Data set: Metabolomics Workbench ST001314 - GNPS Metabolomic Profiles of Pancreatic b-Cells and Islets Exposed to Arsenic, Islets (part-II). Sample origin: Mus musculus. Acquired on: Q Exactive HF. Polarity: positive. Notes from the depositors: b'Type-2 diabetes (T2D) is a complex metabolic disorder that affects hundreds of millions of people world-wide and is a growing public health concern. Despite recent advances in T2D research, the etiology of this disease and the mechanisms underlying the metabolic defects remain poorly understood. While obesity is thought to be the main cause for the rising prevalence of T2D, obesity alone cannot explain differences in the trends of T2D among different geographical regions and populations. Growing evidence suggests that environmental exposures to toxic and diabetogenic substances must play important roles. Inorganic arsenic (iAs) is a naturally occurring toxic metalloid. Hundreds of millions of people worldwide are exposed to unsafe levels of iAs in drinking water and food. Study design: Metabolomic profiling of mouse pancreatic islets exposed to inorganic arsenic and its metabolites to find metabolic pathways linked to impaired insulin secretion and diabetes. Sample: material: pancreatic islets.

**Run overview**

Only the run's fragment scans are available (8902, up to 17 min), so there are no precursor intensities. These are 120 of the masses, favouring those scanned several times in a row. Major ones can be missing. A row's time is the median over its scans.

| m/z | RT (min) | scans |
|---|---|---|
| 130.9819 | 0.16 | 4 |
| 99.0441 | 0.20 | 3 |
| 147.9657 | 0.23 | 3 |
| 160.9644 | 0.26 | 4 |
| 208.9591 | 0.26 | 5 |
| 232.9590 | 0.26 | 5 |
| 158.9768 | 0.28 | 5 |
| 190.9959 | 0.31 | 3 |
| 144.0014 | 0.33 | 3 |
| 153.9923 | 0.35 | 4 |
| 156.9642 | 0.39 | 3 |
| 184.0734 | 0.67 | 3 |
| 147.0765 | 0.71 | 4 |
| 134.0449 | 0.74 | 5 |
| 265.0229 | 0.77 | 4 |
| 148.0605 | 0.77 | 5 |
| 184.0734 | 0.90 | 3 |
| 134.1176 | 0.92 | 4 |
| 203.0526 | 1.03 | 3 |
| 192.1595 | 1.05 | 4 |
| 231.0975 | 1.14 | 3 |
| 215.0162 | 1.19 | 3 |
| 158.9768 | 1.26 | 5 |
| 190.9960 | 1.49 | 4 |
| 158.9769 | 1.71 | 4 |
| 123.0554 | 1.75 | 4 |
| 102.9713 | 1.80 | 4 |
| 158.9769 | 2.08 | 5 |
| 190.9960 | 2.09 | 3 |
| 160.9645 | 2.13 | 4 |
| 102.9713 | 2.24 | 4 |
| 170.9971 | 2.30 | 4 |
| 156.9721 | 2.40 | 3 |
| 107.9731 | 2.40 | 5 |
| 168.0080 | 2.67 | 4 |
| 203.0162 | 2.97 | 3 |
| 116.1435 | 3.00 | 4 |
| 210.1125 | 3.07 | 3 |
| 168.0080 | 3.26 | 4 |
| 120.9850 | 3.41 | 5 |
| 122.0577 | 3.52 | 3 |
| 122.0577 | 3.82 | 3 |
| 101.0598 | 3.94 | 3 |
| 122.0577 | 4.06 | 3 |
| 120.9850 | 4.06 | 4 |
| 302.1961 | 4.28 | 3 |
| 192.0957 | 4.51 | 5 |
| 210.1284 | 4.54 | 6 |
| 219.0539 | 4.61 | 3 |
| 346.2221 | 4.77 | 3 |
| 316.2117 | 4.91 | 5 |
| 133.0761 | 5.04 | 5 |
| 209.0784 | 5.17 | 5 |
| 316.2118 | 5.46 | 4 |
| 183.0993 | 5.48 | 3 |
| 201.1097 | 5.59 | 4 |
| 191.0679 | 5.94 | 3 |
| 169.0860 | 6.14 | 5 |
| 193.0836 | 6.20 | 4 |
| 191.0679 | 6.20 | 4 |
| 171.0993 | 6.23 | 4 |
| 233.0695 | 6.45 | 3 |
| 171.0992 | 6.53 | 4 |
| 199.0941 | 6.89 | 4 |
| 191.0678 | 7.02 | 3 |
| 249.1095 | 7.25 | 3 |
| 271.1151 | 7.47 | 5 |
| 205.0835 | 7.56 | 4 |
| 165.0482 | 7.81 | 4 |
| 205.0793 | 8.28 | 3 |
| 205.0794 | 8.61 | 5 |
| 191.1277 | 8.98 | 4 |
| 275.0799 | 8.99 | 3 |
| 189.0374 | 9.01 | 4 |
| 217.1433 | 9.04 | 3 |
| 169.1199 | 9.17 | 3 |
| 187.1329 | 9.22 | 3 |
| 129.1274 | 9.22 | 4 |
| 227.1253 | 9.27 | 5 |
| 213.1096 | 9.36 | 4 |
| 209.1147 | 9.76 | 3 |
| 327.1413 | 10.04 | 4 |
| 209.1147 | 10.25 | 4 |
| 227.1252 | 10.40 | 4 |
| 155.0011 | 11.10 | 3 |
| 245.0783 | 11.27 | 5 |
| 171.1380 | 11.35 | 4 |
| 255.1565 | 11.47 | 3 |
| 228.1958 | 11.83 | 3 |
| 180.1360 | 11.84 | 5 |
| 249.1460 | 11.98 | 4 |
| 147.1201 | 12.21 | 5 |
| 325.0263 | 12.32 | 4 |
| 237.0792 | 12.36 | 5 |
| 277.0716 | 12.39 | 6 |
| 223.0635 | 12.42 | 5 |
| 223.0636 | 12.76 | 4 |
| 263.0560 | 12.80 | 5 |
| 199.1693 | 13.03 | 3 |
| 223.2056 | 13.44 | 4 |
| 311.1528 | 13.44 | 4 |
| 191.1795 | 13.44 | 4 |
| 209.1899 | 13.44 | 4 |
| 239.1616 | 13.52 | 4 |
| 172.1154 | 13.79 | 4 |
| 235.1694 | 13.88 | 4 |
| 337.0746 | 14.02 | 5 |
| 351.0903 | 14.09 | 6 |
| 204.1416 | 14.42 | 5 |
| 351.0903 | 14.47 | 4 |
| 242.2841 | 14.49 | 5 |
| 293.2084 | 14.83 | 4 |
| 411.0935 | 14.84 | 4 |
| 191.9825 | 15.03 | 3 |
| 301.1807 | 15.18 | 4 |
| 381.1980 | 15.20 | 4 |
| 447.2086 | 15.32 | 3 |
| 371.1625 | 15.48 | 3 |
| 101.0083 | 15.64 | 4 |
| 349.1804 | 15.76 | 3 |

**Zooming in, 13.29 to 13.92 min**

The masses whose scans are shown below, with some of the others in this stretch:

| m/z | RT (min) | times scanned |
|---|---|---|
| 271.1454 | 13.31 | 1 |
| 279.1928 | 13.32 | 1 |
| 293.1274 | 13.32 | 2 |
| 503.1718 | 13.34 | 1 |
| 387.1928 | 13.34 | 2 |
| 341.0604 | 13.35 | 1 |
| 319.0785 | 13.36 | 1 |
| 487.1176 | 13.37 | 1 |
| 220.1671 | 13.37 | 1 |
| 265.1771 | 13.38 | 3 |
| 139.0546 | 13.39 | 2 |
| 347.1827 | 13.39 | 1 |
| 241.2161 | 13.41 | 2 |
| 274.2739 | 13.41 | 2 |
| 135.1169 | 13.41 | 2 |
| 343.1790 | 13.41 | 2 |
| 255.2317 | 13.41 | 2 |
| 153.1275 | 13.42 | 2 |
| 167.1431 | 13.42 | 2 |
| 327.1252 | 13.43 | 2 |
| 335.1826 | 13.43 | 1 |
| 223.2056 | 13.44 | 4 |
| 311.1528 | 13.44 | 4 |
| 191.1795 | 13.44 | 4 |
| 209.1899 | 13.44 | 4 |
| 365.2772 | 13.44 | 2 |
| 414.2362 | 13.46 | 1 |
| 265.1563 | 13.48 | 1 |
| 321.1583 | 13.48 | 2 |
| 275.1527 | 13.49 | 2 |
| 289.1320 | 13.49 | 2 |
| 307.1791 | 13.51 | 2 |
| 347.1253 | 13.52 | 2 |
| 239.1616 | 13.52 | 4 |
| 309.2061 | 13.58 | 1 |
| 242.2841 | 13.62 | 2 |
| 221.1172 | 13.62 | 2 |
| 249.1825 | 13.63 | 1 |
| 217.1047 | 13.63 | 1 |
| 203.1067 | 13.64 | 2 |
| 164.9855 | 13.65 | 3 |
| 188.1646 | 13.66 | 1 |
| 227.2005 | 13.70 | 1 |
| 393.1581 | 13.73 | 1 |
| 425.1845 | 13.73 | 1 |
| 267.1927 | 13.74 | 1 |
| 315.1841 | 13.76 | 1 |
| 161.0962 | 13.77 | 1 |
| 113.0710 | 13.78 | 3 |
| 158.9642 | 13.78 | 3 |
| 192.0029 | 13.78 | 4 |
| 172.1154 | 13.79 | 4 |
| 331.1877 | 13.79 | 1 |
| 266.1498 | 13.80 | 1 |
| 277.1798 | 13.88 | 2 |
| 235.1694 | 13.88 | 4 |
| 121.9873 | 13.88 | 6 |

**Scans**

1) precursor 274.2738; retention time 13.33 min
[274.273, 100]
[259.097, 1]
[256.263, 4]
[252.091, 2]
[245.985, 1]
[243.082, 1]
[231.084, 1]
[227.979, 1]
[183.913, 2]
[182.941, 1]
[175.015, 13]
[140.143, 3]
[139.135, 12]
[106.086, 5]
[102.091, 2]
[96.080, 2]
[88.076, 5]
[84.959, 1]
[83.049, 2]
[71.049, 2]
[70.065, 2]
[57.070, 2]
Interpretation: Composition C16H36NO2+; not identified further.
Chance of each structure for C16H32O2 [M+NH4]+: Palmitic acid, CCCCCCCCCCCCCCCC(=O)O, p=17%; not listed, p=83%
Assigned peaks: 274.273 = C16H36NO2+ (precursor); 256.263 = C16H34NO+; 140.143 = C9H18N+; 106.086 = C4H12NO2+; 102.091 = C5H12NO+; 96.080 = C6H10N+; 88.076 = C4H10NO+; 83.049 = C5H7O+; 71.049 = C4H7O+; 70.065 = C4H8N+; 57.070 = C4H9+

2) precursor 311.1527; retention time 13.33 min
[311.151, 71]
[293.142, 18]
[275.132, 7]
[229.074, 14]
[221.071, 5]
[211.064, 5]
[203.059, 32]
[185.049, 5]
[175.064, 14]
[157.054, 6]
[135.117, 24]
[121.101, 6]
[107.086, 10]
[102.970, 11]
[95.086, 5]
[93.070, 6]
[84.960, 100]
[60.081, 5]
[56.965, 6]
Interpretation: Neutral losses: H2O to 293.142.

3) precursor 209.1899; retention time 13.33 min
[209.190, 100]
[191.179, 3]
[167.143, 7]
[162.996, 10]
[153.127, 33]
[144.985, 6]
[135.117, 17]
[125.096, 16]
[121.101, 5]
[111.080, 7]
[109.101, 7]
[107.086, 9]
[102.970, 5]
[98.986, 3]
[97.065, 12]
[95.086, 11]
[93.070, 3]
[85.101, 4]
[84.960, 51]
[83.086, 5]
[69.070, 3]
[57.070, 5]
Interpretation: Composition C14H25O+; not identified further. A better scan would help confirm this.
Chance of each structure for C14H26O2 [M+H-H2O]+: 2,4,7,9-Tetramethyl-5-decyne-4,7-diol, CC(C)CC(C)(O)C#CC(C)(O)CC(C)C, p=26%; not listed, p=74%
Assigned peaks: 209.190 = C14H25O+ (precursor); 191.179 = C14H23+; 167.143 = C11H19O+; 153.127 = C10H17O+; 135.117 = C10H15+; 125.096 = C8H13O+; 121.101 = C9H13+; 111.080 = C7H11O+; 109.101 = C8H13+; 107.086 = C8H11+; 97.065 = C6H9O+; 95.086 = C7H11+; 93.070 = C7H9+; 85.101 = C6H13+; 83.086 = C6H11+; 69.070 = C5H9+; 57.070 = C4H9+

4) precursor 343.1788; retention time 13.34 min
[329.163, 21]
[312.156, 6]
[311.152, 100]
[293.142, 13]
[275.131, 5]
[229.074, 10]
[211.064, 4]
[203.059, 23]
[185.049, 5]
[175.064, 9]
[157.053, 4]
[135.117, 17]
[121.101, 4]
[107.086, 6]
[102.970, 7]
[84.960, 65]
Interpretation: Neutral losses: CH4O to 311.152.

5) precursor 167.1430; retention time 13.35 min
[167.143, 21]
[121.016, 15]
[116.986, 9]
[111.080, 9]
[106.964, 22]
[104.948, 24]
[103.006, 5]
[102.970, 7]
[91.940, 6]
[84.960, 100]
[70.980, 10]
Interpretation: Composition C11H19O+; not identified further. May be an in-source fragment. Much of the strong signal is not assigned to this ion.

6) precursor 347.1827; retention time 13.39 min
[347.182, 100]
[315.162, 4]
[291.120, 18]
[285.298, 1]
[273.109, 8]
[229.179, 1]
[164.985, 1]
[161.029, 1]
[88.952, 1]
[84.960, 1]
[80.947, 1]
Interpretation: C18H28NaO5+; most likely C18H28O5 as [M+Na]+. No structure assigned.
Assigned peaks: 347.182 = C18H28NaO5+ (precursor); 291.120 = C14H20NaO5+; 273.109 = C14H18NaO4+; 229.179 = C13H25O3+

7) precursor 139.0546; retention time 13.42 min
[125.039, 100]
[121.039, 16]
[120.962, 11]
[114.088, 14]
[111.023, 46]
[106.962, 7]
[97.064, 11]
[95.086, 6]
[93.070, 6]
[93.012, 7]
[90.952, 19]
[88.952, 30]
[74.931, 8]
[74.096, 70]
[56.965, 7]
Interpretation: Neutral losses: C2H4 to 111.023.

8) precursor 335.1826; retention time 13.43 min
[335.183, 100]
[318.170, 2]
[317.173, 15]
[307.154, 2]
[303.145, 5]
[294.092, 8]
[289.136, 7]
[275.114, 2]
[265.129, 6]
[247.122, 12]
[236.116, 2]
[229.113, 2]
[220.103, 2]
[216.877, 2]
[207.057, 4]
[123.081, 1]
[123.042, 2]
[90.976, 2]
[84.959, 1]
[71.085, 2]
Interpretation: Neutral losses: H2O to 317.173.

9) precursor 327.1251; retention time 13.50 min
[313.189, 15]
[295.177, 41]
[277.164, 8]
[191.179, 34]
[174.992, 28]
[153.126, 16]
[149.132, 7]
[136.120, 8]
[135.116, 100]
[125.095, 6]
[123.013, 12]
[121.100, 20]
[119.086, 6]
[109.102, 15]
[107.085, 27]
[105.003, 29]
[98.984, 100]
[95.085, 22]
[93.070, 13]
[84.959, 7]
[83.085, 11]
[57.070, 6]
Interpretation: Unassigned.

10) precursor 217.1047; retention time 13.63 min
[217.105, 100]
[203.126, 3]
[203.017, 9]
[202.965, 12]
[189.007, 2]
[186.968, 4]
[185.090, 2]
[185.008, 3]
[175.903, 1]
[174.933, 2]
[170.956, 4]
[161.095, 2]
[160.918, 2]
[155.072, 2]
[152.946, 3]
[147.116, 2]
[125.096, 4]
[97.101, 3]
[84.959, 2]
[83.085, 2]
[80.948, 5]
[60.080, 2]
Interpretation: Unassigned.

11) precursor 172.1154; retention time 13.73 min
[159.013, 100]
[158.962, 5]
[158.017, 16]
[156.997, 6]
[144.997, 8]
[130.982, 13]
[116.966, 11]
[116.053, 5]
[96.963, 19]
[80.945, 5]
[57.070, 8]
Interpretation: Composition C9H18NS+; not identified further. May be an in-source fragment. Much of the strong signal is not assigned to this ion.

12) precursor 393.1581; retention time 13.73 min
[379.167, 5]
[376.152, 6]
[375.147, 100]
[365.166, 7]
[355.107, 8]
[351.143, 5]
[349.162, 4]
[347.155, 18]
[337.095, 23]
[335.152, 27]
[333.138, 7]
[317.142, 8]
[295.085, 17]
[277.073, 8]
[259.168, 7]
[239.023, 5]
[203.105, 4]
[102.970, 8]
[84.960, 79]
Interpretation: Neutral losses: H2O to 375.147, C4H8 to 337.095.

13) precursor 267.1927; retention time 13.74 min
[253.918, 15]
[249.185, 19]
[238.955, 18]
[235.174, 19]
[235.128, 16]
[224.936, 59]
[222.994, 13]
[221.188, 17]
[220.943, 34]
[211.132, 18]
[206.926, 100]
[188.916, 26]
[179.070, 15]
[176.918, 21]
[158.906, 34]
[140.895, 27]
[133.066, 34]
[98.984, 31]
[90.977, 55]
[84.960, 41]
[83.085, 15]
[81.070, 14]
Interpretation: Neutral losses: CH2O2 to 221.188.

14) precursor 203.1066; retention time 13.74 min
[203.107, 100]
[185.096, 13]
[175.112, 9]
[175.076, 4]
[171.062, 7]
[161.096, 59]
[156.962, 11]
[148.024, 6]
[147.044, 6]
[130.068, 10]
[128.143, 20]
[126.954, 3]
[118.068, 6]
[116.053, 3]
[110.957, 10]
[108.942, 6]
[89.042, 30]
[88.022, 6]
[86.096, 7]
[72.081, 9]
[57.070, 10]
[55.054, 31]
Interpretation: Neutral losses: H2O to 185.096, CO to 175.112, C2H2O to 161.096.

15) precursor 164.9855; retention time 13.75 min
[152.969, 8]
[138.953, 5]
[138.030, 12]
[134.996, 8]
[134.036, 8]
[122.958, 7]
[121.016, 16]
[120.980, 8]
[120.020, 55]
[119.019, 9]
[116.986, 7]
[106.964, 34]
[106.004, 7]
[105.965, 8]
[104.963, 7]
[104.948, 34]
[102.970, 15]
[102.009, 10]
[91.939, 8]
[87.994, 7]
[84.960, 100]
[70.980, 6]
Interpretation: Reads as inorganic or metal-containing ion.

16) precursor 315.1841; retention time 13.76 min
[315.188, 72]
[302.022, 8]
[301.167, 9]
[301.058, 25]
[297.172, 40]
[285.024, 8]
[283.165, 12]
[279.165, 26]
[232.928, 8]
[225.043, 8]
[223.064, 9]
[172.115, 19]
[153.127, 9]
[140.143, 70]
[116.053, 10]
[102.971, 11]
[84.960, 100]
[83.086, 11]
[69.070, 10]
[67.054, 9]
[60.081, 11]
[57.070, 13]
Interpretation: Unassigned.

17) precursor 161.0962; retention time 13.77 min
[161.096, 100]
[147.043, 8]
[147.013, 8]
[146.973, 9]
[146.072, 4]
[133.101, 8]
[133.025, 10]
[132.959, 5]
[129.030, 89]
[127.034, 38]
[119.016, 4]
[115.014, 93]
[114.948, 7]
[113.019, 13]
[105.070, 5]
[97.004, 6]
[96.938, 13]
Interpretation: Tentative composition C11H13O+. May be an in-source fragment. Much of the strong signal is not assigned to this ion.

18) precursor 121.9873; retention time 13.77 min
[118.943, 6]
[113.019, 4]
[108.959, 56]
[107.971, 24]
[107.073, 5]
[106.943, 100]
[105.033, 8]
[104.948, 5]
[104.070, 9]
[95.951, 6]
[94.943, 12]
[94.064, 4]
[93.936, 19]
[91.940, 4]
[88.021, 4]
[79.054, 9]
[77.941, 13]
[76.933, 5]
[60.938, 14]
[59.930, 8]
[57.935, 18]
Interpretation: Reads as inorganic or metal-containing ion.

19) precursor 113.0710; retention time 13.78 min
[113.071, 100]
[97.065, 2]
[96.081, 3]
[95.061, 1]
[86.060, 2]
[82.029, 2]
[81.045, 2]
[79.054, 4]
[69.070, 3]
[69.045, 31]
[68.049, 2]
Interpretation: [M+H]+ of C5H8N2O; best candidate, uncertain: OCCn1ccnc1.
Chance of each structure for C5H8N2O [M+H]+: OCCn1ccnc1, p=58%; not listed, p=42%
Assigned peaks: 113.071 = C5H9N2O+ (precursor); 95.061 = C5H7N2+; 86.060 = C4H8NO+; 82.029 = C4H4NO+; 81.045 = C4H5N2+; 69.045 = C3H5N2+; 68.049 = C4H6N+

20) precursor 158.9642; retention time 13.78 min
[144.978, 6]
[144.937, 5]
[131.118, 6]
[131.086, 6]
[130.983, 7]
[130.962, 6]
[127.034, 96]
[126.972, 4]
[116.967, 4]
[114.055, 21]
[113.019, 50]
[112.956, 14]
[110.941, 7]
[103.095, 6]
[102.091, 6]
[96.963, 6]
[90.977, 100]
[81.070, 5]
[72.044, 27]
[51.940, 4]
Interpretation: Unassigned.

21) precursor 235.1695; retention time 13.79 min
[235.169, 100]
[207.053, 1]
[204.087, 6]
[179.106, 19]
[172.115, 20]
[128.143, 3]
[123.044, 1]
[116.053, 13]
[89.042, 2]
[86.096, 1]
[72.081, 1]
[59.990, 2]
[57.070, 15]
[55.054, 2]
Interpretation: Composition C15H23O2+; not identified further. May be an in-source fragment.

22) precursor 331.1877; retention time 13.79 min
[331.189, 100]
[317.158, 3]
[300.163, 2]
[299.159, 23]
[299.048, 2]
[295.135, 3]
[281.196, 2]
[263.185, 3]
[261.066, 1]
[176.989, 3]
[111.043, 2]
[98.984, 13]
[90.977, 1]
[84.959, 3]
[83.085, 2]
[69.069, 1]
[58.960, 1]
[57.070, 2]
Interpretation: Tentative composition C18H28NaO4+. A better scan would help confirm this.

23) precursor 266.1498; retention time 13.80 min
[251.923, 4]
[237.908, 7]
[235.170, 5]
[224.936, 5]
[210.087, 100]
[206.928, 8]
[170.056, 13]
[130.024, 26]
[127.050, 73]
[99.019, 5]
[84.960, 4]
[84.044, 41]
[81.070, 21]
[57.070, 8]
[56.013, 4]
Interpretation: C13H20N3O3+; most likely C13H19N3O3 as [M+H]+. No structure assigned.
Chance of each structure for C13H19N3O3 [M+H]+: C=CCn1c(=O)n(CC=C)c(=O)n(C(C)(C)C)c1=O (in silico), p=10%; 1-butyl-3,5-bis(prop-2-enyl)-1,3,5-triazinane-2,4,6-trione, C=CCn1c(=O)n(CC=C)c(=O)n(CCCC)c1=O, p=4%; not listed, p=86%
Assigned peaks: 210.087 = C9H12N3O3+; 170.056 = C6H8N3O3+; 130.024 = C3H4N3O3+; 127.050 = C5H7N2O2+; 99.019 = C3H3N2O2+; 84.044 = C4H6NO+; 81.070 = C6H9+; 57.070 = C4H9+; 56.013 = C2H2NO+

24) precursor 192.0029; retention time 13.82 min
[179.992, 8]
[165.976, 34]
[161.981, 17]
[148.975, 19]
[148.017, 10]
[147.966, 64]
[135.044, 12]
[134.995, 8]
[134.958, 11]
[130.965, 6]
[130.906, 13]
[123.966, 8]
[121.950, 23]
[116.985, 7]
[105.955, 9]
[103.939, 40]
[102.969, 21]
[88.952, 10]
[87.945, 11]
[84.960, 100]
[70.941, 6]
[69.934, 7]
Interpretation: Reads as inorganic or metal-containing ion.

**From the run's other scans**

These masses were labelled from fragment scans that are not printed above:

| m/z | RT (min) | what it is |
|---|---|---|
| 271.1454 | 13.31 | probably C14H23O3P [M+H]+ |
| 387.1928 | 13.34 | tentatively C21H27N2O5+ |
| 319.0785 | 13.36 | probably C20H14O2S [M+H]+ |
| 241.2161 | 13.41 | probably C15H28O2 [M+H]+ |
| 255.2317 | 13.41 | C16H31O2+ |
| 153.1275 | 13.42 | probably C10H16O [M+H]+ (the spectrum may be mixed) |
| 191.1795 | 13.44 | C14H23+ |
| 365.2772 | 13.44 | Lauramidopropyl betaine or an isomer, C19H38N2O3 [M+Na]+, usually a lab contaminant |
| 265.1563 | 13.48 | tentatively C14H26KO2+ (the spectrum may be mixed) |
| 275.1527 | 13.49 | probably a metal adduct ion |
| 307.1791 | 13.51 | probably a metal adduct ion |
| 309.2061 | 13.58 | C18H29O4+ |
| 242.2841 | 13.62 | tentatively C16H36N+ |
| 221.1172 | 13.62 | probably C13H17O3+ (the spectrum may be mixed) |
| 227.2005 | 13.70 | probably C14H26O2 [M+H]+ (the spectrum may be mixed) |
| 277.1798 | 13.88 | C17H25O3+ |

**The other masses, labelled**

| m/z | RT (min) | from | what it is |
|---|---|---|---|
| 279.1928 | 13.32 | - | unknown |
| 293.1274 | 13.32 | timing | probably [M+Na]+ of the molecule that gives 271.1454 (C14H23O3P) |
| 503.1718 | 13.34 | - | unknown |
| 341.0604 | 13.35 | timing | probably [M+Na]+ of the molecule that gives 319.0785 (C20H14O2S) |
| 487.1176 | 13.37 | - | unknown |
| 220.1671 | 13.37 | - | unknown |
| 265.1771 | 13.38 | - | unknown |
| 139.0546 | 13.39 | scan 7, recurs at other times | unknown (perhaps background, or a peak's tail) |
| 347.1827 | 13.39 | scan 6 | probably C18H28O5 [M+Na]+ |
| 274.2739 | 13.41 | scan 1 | C16H36NO2+ |
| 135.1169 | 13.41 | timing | probably [M+H-H2O]+ of the molecule that gives 153.1275 (C10H16O) |
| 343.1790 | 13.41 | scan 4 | unknown |
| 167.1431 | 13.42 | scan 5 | probably C11H19O+ (the spectrum may be mixed) |
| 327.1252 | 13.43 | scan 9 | unknown |
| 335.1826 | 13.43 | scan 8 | unknown |
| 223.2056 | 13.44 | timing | probably [M+H-H2O]+ of the molecule that gives 241.2161 (C15H28O2) |
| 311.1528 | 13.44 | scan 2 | unknown |
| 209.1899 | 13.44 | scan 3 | probably C14H25O+ |
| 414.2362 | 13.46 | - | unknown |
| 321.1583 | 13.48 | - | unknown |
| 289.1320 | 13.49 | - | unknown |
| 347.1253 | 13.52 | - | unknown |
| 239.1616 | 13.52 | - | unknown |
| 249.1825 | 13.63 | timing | probably [M+Na]+ of the molecule that gives 227.2005 (C14H26O2) |
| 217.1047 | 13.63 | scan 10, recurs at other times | unknown (perhaps background, or a peak's tail) |
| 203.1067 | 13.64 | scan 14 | unknown |
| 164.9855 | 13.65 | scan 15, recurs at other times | probably an inorganic or metal-containing ion (perhaps background, or a peak's tail) |
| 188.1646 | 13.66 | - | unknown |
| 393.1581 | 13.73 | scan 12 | unknown |
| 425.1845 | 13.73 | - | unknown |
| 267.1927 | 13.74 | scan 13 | unknown |
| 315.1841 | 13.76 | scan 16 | unknown |
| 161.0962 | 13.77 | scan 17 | tentatively C11H13O+ (the spectrum may be mixed) |
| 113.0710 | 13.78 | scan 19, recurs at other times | tentatively OCCn1ccnc1, C5H8N2O [M+H]+ (perhaps background, or a peak's tail) |
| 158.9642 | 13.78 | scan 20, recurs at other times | unknown (perhaps background, or a peak's tail) |
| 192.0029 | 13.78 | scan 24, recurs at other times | probably an inorganic or metal-containing ion (perhaps background, or a peak's tail) |
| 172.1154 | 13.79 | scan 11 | probably C9H18NS+ (the spectrum may be mixed) |
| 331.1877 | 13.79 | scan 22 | tentatively C18H28NaO4+ |
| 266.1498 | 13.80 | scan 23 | probably C13H19N3O3 [M+H]+ |
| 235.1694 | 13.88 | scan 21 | probably C15H23O2+ |
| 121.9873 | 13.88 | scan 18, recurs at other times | probably an inorganic or metal-containing ion (perhaps background, or a peak's tail) |

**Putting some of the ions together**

- At 13.31 min, 2 masses probably come from one molecule, C14H23O3P: 271.1454 [M+H]+ and 293.1274 [M+Na]+.
- At 13.36 min, 2 masses probably come from one molecule, C20H14O2S: 319.0785 [M+H]+ and 341.0604 [M+Na]+.
- At 13.41 min, 2 masses probably come from one molecule, C15H28O2: 241.2161 [M+H]+ and 223.2056 [M+H-H2O]+.
- At 13.42 min, 2 masses probably come from one molecule, C10H16O: 153.1275 [M+H]+ and 135.1169 [M+H-H2O]+.
- At 13.70 min, 2 masses probably come from one molecule, C14H26O2: 227.2005 [M+H]+ and 249.1825 [M+Na]+.